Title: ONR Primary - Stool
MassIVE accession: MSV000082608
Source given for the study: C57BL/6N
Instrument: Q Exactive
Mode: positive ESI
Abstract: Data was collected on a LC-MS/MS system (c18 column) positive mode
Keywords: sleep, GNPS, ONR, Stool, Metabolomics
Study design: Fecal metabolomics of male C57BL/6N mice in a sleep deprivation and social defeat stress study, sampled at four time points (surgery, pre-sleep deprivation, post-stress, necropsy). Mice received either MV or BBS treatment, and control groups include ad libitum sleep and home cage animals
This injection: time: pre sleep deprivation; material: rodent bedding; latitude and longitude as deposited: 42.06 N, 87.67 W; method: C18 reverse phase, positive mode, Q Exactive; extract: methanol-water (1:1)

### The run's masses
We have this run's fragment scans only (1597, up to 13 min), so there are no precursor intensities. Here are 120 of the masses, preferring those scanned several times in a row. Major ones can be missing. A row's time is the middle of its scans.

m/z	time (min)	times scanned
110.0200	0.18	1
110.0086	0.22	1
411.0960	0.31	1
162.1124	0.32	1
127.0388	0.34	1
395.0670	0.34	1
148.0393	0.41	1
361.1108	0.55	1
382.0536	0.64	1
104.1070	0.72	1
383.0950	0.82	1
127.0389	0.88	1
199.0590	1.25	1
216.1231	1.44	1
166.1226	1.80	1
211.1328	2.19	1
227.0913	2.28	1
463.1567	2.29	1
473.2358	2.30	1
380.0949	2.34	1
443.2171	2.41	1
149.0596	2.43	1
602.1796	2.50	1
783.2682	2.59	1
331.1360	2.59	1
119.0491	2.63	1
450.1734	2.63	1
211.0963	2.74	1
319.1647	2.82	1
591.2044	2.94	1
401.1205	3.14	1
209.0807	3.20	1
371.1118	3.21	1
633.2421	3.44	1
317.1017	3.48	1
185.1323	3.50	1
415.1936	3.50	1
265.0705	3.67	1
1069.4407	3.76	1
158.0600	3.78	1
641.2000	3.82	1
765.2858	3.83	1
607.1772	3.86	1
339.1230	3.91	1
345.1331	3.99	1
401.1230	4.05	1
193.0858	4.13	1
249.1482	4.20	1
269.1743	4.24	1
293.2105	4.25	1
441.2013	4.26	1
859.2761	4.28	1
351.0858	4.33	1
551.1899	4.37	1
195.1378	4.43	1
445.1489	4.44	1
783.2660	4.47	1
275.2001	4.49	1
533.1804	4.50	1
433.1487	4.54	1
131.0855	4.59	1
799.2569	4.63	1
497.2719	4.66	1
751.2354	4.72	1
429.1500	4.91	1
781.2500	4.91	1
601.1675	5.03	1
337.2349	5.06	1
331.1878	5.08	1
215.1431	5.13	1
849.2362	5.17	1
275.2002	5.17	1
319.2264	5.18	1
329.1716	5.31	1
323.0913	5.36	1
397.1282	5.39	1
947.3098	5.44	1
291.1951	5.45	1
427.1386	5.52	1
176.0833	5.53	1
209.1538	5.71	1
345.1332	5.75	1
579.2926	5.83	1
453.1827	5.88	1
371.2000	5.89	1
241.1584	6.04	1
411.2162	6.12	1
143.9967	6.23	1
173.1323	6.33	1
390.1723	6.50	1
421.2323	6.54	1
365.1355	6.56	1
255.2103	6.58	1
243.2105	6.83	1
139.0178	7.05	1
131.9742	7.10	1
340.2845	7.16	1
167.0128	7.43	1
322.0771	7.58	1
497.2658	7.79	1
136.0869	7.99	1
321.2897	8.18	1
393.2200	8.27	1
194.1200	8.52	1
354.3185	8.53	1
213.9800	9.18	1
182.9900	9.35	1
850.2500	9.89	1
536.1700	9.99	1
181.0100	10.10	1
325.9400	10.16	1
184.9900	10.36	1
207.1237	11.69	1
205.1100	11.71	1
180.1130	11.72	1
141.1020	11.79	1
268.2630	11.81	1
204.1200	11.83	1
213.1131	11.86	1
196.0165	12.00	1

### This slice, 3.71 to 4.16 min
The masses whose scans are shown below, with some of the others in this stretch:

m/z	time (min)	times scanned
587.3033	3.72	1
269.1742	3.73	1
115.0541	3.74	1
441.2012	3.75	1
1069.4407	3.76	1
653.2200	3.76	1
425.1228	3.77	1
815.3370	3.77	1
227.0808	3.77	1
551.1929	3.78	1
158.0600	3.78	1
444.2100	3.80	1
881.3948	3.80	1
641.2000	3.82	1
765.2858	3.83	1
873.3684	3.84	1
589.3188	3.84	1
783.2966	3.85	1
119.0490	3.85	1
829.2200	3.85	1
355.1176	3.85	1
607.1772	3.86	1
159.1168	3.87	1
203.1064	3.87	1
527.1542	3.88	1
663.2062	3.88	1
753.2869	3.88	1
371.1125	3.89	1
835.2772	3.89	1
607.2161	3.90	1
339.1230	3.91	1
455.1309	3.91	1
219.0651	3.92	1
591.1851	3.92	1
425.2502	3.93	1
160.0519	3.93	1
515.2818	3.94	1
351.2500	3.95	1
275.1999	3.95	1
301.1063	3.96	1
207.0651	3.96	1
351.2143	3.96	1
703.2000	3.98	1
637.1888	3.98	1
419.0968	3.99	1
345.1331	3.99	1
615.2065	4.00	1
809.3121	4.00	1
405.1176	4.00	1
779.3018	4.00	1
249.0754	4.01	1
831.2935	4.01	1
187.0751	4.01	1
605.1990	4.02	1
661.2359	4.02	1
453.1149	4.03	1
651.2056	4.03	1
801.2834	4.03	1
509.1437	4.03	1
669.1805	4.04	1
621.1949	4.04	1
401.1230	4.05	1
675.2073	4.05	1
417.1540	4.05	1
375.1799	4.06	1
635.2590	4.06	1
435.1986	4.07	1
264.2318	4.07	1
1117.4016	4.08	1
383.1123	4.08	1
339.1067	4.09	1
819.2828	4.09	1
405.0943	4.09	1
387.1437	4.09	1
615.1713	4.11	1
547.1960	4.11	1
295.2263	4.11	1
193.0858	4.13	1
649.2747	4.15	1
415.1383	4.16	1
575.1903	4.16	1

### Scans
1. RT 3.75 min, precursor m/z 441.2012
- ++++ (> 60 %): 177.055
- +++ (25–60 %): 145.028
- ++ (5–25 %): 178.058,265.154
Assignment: [M+H]+, C24H28N2O6, COc1cc(C=CC(=O)NCCCCNC(=O)C=Cc2ccc(O)c(OC)c2)ccc1O, Diferuloyl putrescine [level 2]. Compound class: Phenols.
Peaks:
- 145.028: C9H5O2+
- 177.055: C10H9O3+ feruloyl acylium
- 265.154: C14H21N2O3+ (piece *NCCCCNC(=O)C=Cc1ccc(O)c(OC)c1)

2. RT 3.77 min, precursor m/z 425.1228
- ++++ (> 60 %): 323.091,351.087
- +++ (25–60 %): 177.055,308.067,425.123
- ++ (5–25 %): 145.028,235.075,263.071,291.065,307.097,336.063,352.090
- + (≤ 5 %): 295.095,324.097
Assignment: The ion is C23H21O8+.
Peaks:
- 145.028: C9H5O2+
- 177.055: C10H9O3+
- 235.075: C16H11O2+
- 263.071: C17H11O3+
- 291.065: C18H11O4+
- 295.095: C18H15O4+
- 307.097: C19H15O4+
- 308.067: C18H12O5+•
- 323.091: C19H15O5+
- 351.087: C20H15O6+ loss of C3H6O2
- 425.123: C23H21O8+ (precursor)

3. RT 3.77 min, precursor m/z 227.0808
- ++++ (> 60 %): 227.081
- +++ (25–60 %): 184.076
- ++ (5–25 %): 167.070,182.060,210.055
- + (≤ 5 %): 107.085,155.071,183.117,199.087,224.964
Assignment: Formula C13H10N2O2 ([M+H]+), rings plus double bonds: 10. No structure assigned.
Peaks:
- 182.060: C12H8NO+ loss of CH3NO
- 184.076: C12H10NO+ loss of HNCO
- 199.087: C12H11N2O+ loss of CO
- 210.055: C13H8NO2+ loss of NH3
- 227.081: C13H11N2O2+ (precursor)

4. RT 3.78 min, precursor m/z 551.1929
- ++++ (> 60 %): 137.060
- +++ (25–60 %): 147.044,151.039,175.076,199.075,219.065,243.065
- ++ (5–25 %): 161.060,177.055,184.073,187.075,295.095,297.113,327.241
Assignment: C30H31O10+; most likely C30H30O10 as [M+H]+. No structure assigned.
Peaks:
- 137.060: C8H9O2+
- 147.044: C9H7O2+
- 151.039: C8H7O3+
- 161.060: C10H9O2+
- 175.076: C11H11O2+
- 177.055: C10H9O3+
- 187.075: C12H11O2+
- 199.075: C13H11O2+
- 219.065: C12H11O4+
- 243.065: C14H11O4+
- 297.113: C18H17O4+

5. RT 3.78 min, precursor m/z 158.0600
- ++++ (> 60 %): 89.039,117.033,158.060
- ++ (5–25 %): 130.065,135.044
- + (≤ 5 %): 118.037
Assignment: The ion is C10H8NO+.
Peaks:
- 89.039: C7H5+ loss of C3H3NO
- 117.033: C8H5O+ loss of C2H3N
- 130.065: C9H8N+ loss of CO
- 158.060: C10H8NO+ (precursor)

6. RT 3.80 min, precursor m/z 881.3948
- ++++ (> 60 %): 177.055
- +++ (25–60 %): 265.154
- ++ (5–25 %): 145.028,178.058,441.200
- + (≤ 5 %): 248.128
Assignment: Comes out with scan 1, and together they fit one molecule, C24H28N2O6, as [M+H]+ there and [2M+H]+ here. So this ion is probably C48H57N4O12+.
Peaks:
- 145.028: C9H5O2+
- 177.055: C10H9O3+
- 248.128: C14H18NO3+
- 265.154: C14H21N2O3+
- 441.200: C24H29N2O6+

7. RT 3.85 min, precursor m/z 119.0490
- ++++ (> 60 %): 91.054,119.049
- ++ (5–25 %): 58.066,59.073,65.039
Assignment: The ion is C8H7O+.
Candidates, with the chance of each:
- Phenylacetic acid, O=C(O)Cc1ccccc1 as [M+H-H2O]+, p=18%
- Benzofuran, c1ccc2occc2c1 as [M+H]+, p=7%
- 2-[(E)-but-1-en-3-ynyl]furan, C#CC=Cc1ccco1 as [M+H]+, p=4%
- something else, p=71%
Peaks:
- 65.039: C5H5+ loss of C3H2O
- 91.054: C7H7+ loss of CO
- 119.049: C8H7O+ (precursor)

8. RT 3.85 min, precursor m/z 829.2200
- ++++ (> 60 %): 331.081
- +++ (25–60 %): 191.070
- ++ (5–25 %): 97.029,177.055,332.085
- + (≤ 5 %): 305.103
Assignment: The ion is C39H41O20+. Class: Flavonoids.
Peaks:
- 97.029: C5H5O2+
- 177.055: C10H9O3+
- 191.070: C11H11O3+
- 305.103: C16H17O6+
- 331.081: C17H15O7+

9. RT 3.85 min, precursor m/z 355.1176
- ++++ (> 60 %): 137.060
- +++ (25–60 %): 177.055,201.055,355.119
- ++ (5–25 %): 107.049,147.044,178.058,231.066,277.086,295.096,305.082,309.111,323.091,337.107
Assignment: The ion is C20H19O6+.
Peaks:
- 107.049: C7H7O+
- 137.060: C8H9O2+
- 147.044: C9H7O2+
- 177.055: C10H9O3+
- 201.055: C12H9O3+
- 231.066: C13H11O4+
- 277.086: C18H13O3+ loss of C2H6O3
- 295.096: C18H15O4+ loss of C2H4O2
- 305.082: C19H13O4+
- 309.111: C19H17O4+ loss of CH2O2
- 323.091: C19H15O5+ loss of CH4O
- 337.107: C20H17O5+ loss of H2O
- 355.119: C20H19O6+ (precursor)

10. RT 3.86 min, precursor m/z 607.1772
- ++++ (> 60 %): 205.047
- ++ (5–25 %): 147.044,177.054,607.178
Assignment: [M+Na]+ of C30H32O12; a weak lead is benzoylpaeoniflorin, CC12CC3(O)OC(O1)C1(COC(=O)c4ccccc4)C3CC21OC1OC(COC(=O)c2ccccc2)C(O)C(O)C1O or something close to it.
Candidates for C30H32O12 [M+Na]+, with the chance of each:
- benzoylpaeoniflorin, CC12CC3(O)OC(O1)C1(COC(=O)c4ccccc4)C3CC21OC1OC(COC(=O)c2ccccc2)C(O)C(O)C1O, p=22%
- COC1OC2(C)CC(=O)C3CC2(OC2OC(OC(=O)c4ccccc4)C(O)C(O)C2O)C13COC(=O)c1ccccc1, p=13%
- COC12CC3(C)OC(O1)C1(COC(=O)c4ccccc4)C2CC31OC1OC(OC(=O)c2ccccc2)C(O)C(O)C1O, p=10%
- 2'-O-Benzoylpaeoniflorin, CC12CC3(O)OC(O1)C1(COC(=O)c4ccccc4)C3CC21OC1OC(CO)C(O)C(O)C1OC(=O)c1ccccc1, p=6%
- something else, p=49%
Peaks:
- 147.044: C9H7O2+
- 177.054: C10H9O3+
- 205.047: C9H10NaO4+
- 607.178: C30H32NaO12+ (precursor)

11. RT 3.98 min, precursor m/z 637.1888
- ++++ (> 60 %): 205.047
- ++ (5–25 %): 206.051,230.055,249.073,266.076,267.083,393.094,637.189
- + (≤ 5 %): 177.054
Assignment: C31H34NaO13+; most likely C31H34O13 as [M+Na]+. No structure assigned.
Peaks:
- 177.054: C10H9O3+
- 205.047: C9H10NaO4+
- 230.055: C11H11NaO4+•
- 249.073: C11H14NaO5+
- 266.076: C11H15NaO6+•
- 267.083: C11H16NaO6+
- 393.094: C20H18NaO7+
- 637.189: C31H34NaO13+ (precursor)

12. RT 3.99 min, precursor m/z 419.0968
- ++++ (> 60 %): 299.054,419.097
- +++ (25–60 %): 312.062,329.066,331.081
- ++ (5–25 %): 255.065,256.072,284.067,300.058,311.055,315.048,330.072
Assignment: The ion is C20H19O10+.
Peaks:
- 255.065: C15H11O4+
- 284.067: C16H12O5+•
- 299.054: C16H11O6+
- 311.055: C17H11O6+
- 312.062: C17H12O6+•
- 329.066: C17H13O7+ loss of C3H6O3
- 330.072: C17H14O7+•
- 331.081: C17H15O7+ loss of C3H4O3
- 419.097: C20H19O10+ (precursor)

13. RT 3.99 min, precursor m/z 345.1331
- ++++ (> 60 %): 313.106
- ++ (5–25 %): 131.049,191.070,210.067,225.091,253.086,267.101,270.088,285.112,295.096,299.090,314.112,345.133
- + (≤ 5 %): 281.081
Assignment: The ion is C19H21O6+.
Peaks:
- 131.049: C9H7O+
- 191.070: C11H11O3+
- 225.091: C15H13O2+
- 253.086: C16H13O3+ loss of C3H8O3
- 267.101: C17H15O3+ loss of C2H6O3
- 281.081: C17H13O4+
- 285.112: C17H17O4+ loss of C2H4O2
- 295.096: C18H15O4+
- 313.106: C18H17O5+ loss of CH4O
- 345.133: C19H21O6+ (precursor)

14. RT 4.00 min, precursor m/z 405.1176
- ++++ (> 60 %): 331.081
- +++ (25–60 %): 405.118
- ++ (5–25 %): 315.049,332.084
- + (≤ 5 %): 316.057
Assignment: C20H21O9+; most likely C20H20O9 as [M+H]+. No structure assigned. Class: Flavonoids.
Peaks:
- 315.049: C16H11O7+ loss of C4H10O2
- 331.081: C17H15O7+ loss of C3H6O2
- 405.118: C20H21O9+ (precursor)

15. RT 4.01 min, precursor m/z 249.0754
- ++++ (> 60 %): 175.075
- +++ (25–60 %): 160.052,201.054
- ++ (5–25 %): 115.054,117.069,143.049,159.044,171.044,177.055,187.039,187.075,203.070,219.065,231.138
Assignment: The ion is C13H13O5+.
Peaks:
- 115.054: C9H7+
- 117.069: C9H9+
- 143.049: C10H7O+
- 159.044: C10H7O2+ loss of C3H6O3
- 160.052: C10H8O2+•
- 171.044: C11H7O2+ loss of C2H6O3
- 175.075: C11H11O2+ loss of C2H2O3
- 177.055: C10H9O3+ loss of C3H4O2
- 187.039: C11H7O3+ loss of C2H6O2
- 187.075: C12H11O2+ loss of CH2O3
- 201.054: C12H9O3+ loss of CH4O2
- 203.070: C12H11O3+ loss of CH2O2
- 219.065: C12H11O4+ loss of CH2O

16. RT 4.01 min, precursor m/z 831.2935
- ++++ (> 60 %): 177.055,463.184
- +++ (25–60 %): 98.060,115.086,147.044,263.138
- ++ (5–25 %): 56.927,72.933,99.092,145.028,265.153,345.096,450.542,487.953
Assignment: Best ion formula, uncertain: C41H48N2NaO15+. This ion alone may not settle the call.
Peaks:
- 98.060: C5H8NO+
- 99.092: C5H11N2+
- 115.086: C5H11N2O+
- 145.028: C9H5O2+
- 147.044: C9H7O2+
- 177.055: C10H9O3+
- 263.138: C14H19N2O3+
- 265.153: C12H22N2NaO3+
- 345.096: C18H17O7+
- 463.184: C24H28N2NaO6+

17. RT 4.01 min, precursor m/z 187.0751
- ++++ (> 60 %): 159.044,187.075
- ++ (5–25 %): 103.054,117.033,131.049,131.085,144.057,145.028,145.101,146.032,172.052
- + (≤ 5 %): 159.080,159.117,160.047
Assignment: The ion is C12H11O2+.
Peaks:
- 103.054: C8H7+ loss of C4H4O2
- 117.033: C8H5O+ loss of C4H6O
- 131.049: C9H7O+ loss of C3H4O
- 131.085: C10H11+ loss of C2O2
- 144.057: C10H8O+•
- 145.028: C9H5O2+ loss of C3H6
- 159.044: C10H7O2+ loss of C2H4
- 159.080: C11H11O+ loss of CO
- 172.052: C11H8O2+•
- 187.075: C12H11O2+ (precursor)

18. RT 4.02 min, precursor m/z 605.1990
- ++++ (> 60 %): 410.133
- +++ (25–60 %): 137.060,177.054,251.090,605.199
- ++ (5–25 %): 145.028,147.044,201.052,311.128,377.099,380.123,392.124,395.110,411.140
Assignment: C31H34NaO11+; most likely C31H34O11 as [M+Na]+. No structure assigned.
Peaks:
- 137.060: C8H9O2+
- 145.028: C9H5O2+
- 147.044: C9H7O2+
- 177.054: C10H9O3+
- 201.052: C10H10NaO3+
- 251.090: C13H15O5+
- 311.128: C19H19O4+
- 377.099: C20H18NaO6+
- 380.123: C20H21NaO6+•
- 395.110: C20H20NaO7+
- 410.133: C21H23NaO7+•
- 411.140: C21H24NaO7+
- 605.199: C31H34NaO11+ (precursor)

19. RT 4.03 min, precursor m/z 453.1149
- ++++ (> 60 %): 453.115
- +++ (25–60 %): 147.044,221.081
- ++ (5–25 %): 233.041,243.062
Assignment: C22H22NaO9+; most likely C22H22O9 as [M+Na]+. No structure assigned.
Peaks:
- 147.044: C9H7O2+
- 221.081: C12H13O4+
- 243.062: C12H12NaO4+
- 453.115: C22H22NaO9+ (precursor)

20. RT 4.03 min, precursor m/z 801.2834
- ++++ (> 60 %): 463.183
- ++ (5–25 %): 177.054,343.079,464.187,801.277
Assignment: C40H46N2NaO14+; most likely C40H46N2O14 as [M+Na]+. No structure assigned. Class: Cinnamic acids and derivatives. This ion alone may not settle the call.
Peaks:
- 177.054: C10H9O3+
- 343.079: C16H16NaO7+
- 463.183: C24H28N2NaO6+
- 801.277: C40H46N2NaO14+ (precursor)

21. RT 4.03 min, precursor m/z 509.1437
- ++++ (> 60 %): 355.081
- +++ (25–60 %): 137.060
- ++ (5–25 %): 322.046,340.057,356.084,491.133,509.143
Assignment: C27H25O10+; most likely C27H24O10 as [M+H]+. No structure assigned.
Candidates for C27H24O10 [M+H]+, with the chance of each:
- COc1cc(C2c3c(cc(OC)c(O)c3OC)-c3oc4cc(O)cc(O)c4c(=O)c3C2CO)ccc1O, p=15%
- something else, p=85%
Peaks:
- 137.060: C8H9O2+
- 340.057: C18H12O7+•
- 355.081: C19H15O7+
- 491.133: C27H23O9+ loss of H2O
- 509.143: C27H25O10+ (precursor)

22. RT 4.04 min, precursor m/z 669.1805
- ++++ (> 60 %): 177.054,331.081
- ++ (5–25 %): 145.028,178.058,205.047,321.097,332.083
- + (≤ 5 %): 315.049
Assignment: The ion is C33H33O15+. Class: Flavonoids.
Peaks:
- 145.028: C9H5O2+
- 177.054: C10H9O3+
- 315.049: C16H11O7+
- 321.097: C16H17O7+
- 331.081: C17H15O7+

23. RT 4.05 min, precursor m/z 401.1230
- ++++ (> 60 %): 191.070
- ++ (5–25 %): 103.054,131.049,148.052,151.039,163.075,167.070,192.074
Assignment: C21H21O8+; most likely C21H20O8 as [M+H]+. No structure assigned.
Peaks:
- 103.054: C8H7+
- 131.049: C9H7O+
- 151.039: C8H7O3+
- 163.075: C10H11O2+
- 167.070: C9H11O3+
- 191.070: C11H11O3+

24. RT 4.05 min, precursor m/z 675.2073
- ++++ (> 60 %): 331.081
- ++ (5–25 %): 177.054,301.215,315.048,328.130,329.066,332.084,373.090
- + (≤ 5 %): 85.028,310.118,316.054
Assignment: Best ion formula, uncertain: C36H35O13+.
Peaks:
- 85.028: C4H5O2+
- 177.054: C10H9O3+
- 328.130: C19H20O5+•
- 329.066: C17H13O7+
- 331.081: C17H15O7+
- 373.090: C19H17O8+

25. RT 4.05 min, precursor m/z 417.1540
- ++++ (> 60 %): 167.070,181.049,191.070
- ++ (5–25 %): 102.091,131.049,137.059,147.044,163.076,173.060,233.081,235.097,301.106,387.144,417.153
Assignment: The ion is C22H25O8+. Class: Furanoid lignans.
Peaks:
- 131.049: C9H7O+
- 137.059: C8H9O2+
- 147.044: C9H7O2+
- 163.076: C10H11O2+
- 167.070: C9H11O3+
- 173.060: C11H9O2+
- 181.049: C9H9O4+
- 191.070: C11H11O3+
- 233.081: C13H13O4+
- 235.097: C13H15O4+
- 301.106: C17H17O5+
- 387.144: C21H23O7+ loss of CH2O
- 417.153: C22H25O8+ (precursor)

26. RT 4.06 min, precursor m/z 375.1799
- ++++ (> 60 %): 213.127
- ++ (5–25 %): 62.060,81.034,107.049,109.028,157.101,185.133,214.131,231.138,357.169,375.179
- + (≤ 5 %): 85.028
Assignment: The ion is C21H27O6+.
Peaks:
- 81.034: C5H5O+
- 85.028: C4H5O2+
- 107.049: C7H7O+
- 109.028: C6H5O2+
- 157.101: C12H13+
- 185.133: C14H17+
- 213.127: C15H17O+
- 231.138: C15H19O2+
- 357.169: C21H25O5+ loss of H2O
- 375.179: C21H27O6+ (precursor)

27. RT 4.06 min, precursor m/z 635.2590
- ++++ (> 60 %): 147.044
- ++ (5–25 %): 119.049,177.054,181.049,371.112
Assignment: Formula candidates: C34H39N2O10+, score 0.22.

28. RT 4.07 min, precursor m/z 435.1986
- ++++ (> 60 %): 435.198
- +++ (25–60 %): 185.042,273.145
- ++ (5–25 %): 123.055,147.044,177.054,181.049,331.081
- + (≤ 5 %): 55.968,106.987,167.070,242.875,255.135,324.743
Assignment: The ion is C21H32NaO8+.
Candidates for C21H32O8 [M+Na]+, with the chance of each:
- C=C(C(=O)OC1OC(CO)C(O)C(O)C1O)C1CC(O)C(C)C2CCC(C)=CC12, p=22%
- CC(C)(C)c1cc(C(=O)OC2OC(CO)C(O)C(O)C2O)cc(C(C)(C)C)c1O, p=3%
- something else, p=75%
Peaks:
- 147.044: C9H7O2+
- 167.070: C9H11O3+
- 177.054: C10H9O3+
- 181.049: C9H9O4+
- 185.042: C6H10NaO5+
- 255.135: C15H20NaO2+
- 273.145: C15H22NaO3+
- 435.198: C21H32NaO8+ (precursor)

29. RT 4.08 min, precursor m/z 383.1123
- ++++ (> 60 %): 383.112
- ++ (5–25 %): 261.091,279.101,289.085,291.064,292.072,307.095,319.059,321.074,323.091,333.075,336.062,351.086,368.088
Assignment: The ion is C21H19O7+.
Peaks:
- 261.091: C18H13O2+
- 279.101: C18H15O3+
- 289.085: C19H13O3+ loss of C2H6O4
- 291.064: C18H11O4+ loss of C3H8O3
- 292.072: C18H12O4+•
- 307.095: C19H15O4+ loss of C2H4O3
- 319.059: C19H11O5+
- 323.091: C19H15O5+ loss of C2H4O2
- 333.075: C20H13O5+
- 336.062: C19H12O6+•
- 351.086: C20H15O6+ loss of CH4O
- 368.088: C20H16O7+•
- 383.112: C21H19O7+ (precursor)

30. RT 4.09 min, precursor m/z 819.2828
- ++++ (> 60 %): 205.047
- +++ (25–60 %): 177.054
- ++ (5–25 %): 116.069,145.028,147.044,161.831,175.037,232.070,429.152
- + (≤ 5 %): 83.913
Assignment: Best ion formula, uncertain: C41H48NaO16+.
Peaks:
- 145.028: C9H5O2+
- 147.044: C9H7O2+
- 175.037: C8H8NaO3+
- 177.054: C10H9O3+
- 205.047: C9H10NaO4+
- 429.152: C21H26NaO8+

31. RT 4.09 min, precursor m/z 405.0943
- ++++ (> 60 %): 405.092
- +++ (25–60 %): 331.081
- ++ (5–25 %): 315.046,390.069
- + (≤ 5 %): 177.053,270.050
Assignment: The ion is C21H18NaO7+. This ion alone may not settle the call.
Peaks:
- 331.081: C17H15O7+ loss of C4H3Na
- 405.092: C21H18NaO7+ (precursor)

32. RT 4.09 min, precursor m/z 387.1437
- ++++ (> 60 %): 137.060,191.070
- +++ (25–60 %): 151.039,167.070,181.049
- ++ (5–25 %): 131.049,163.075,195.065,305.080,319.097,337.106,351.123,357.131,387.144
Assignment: The ion is C21H23O7+.
Peaks:
- 131.049: C9H7O+
- 137.060: C8H9O2+
- 151.039: C8H7O3+
- 163.075: C10H11O2+
- 167.070: C9H11O3+
- 181.049: C9H9O4+
- 191.070: C11H11O3+
- 195.065: C10H11O4+
- 305.080: C19H13O4+
- 319.097: C20H15O4+
- 337.106: C20H17O5+
- 351.123: C21H19O5+ loss of 2 H2O
- 387.144: C21H23O7+ (precursor)

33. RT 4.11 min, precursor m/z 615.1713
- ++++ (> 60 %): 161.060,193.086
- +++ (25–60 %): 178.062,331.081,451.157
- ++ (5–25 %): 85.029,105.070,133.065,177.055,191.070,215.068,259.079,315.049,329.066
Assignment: Best ion formula, uncertain: C30H31O14+. A better scan would help confirm this.
Peaks:
- 85.029: C4H5O2+
- 105.070: C8H9+
- 133.065: C9H9O+
- 161.060: C10H9O2+
- 177.055: C10H9O3+
- 178.062: C10H10O3+•
- 191.070: C11H11O3+
- 193.086: C11H13O3+
- 315.049: C16H11O7+
- 329.066: C17H13O7+
- 331.081: C17H15O7+

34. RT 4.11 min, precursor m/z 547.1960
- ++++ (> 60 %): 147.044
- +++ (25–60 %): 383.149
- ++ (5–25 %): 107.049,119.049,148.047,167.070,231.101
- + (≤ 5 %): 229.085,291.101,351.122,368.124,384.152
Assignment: C31H31O9+; most likely C31H30O9 as [M+H]+. No structure assigned.
Peaks:
- 107.049: C7H7O+
- 119.049: C8H7O+
- 147.044: C9H7O2+
- 167.070: C9H11O3+
- 229.085: C14H13O3+
- 231.101: C14H15O3+
- 291.101: C19H15O3+
- 351.122: C21H19O5+
- 383.149: C22H23O6+

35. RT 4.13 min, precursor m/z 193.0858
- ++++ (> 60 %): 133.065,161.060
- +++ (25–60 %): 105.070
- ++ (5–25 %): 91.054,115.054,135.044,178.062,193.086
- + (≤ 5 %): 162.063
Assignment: The ion is C11H13O3+. Class: Phenols.
Peaks:
- 91.054: C7H7+
- 105.070: C8H9+ loss of C3H4O3
- 115.054: C9H7+ loss of C2H6O3
- 133.065: C9H9O+ loss of C2H4O2
- 135.044: C8H7O2+ loss of C3H6O
- 161.060: C10H9O2+ loss of CH4O
- 193.086: C11H13O3+ (precursor)

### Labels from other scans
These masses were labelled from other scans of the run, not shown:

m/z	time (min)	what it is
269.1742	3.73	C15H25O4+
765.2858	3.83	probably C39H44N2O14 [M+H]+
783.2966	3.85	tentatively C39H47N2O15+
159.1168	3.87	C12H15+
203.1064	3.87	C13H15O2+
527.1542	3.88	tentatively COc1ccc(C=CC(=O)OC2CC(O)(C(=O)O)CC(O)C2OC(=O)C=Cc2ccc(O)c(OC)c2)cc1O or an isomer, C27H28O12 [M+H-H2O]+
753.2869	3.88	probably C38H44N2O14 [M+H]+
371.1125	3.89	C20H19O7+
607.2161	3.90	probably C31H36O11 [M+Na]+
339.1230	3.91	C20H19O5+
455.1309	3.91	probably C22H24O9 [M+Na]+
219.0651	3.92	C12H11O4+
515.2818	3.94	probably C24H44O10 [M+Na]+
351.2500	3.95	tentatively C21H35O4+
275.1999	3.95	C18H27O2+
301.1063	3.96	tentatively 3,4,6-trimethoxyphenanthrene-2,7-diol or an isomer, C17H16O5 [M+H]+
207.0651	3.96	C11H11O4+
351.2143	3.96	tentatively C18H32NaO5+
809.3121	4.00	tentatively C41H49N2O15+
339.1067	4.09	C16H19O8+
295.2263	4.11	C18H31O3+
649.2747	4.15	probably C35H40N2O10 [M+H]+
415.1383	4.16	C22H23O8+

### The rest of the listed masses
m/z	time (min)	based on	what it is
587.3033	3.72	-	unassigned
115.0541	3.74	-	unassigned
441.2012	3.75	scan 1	putatively Diferuloyl putrescine, C24H28N2O6 [M+H]+
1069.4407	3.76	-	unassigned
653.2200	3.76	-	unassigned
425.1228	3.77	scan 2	C23H21O8+
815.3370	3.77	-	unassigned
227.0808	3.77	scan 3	probably C13H10N2O2 [M+H]+
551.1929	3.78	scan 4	probably C30H30O10 [M+H]+
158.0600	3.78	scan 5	C10H8NO+
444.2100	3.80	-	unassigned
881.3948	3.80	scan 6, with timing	probably [2M+H]+ of the molecule that gives 441.2012 (putatively Diferuloyl putrescine)
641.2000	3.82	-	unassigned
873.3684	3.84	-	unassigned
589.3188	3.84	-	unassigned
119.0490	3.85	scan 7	C8H7O+
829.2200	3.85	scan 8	C39H41O20+
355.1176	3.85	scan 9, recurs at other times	C20H19O6+ (perhaps background, or a peak's tail)
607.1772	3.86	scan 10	tentatively benzoylpaeoniflorin or an isomer, C30H32O12 [M+Na]+
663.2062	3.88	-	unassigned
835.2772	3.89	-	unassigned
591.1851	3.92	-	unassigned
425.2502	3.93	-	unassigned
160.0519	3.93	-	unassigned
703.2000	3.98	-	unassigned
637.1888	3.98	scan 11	probably C31H34O13 [M+Na]+
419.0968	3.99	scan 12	C20H19O10+
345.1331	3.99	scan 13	C19H21O6+
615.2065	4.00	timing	probably [M+H]+ of the molecule that gives 637.1888 (C31H34O13)
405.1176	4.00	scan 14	probably C20H20O9 [M+H]+
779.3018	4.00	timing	probably [M+H]+ of the molecule that gives 801.2834 (C40H46N2O14)
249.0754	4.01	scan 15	C13H13O5+
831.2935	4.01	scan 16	tentatively C41H48N2NaO15+
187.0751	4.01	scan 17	C12H11O2+
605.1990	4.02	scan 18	probably C31H34O11 [M+Na]+
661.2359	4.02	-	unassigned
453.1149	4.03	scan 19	probably C22H22O9 [M+Na]+
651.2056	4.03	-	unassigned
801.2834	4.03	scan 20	probably C40H46N2O14 [M+Na]+
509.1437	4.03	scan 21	probably C27H24O10 [M+H]+
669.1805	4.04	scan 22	C33H33O15+
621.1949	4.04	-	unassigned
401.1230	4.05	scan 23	probably C21H20O8 [M+H]+
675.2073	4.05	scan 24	tentatively C36H35O13+
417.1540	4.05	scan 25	C22H25O8+
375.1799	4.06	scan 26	C21H27O6+
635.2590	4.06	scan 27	unassigned
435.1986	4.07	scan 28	C21H32NaO8+
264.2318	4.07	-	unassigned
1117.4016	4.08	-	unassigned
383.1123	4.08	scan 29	C21H19O7+
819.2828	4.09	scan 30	tentatively C41H48NaO16+
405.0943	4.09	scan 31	probably C21H18NaO7+
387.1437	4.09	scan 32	C21H23O7+
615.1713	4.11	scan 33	tentatively C30H31O14+
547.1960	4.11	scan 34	probably C31H30O9 [M+H]+
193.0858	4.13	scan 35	C11H13O3+
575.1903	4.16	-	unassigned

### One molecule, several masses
- At 3.75 min, 2 masses probably come from one molecule, putatively Diferuloyl putrescine (C24H28N2O6): 441.2012 [M+H]+ and 881.3948 [2M+H]+.
- At 3.98 min, 2 masses probably come from one molecule, C31H34O13: 637.1888 [M+Na]+ and 615.2065 [M+H]+.
- At 4.03 min, 2 masses probably come from one molecule, C40H46N2O14: 801.2834 [M+Na]+ and 779.3018 [M+H]+.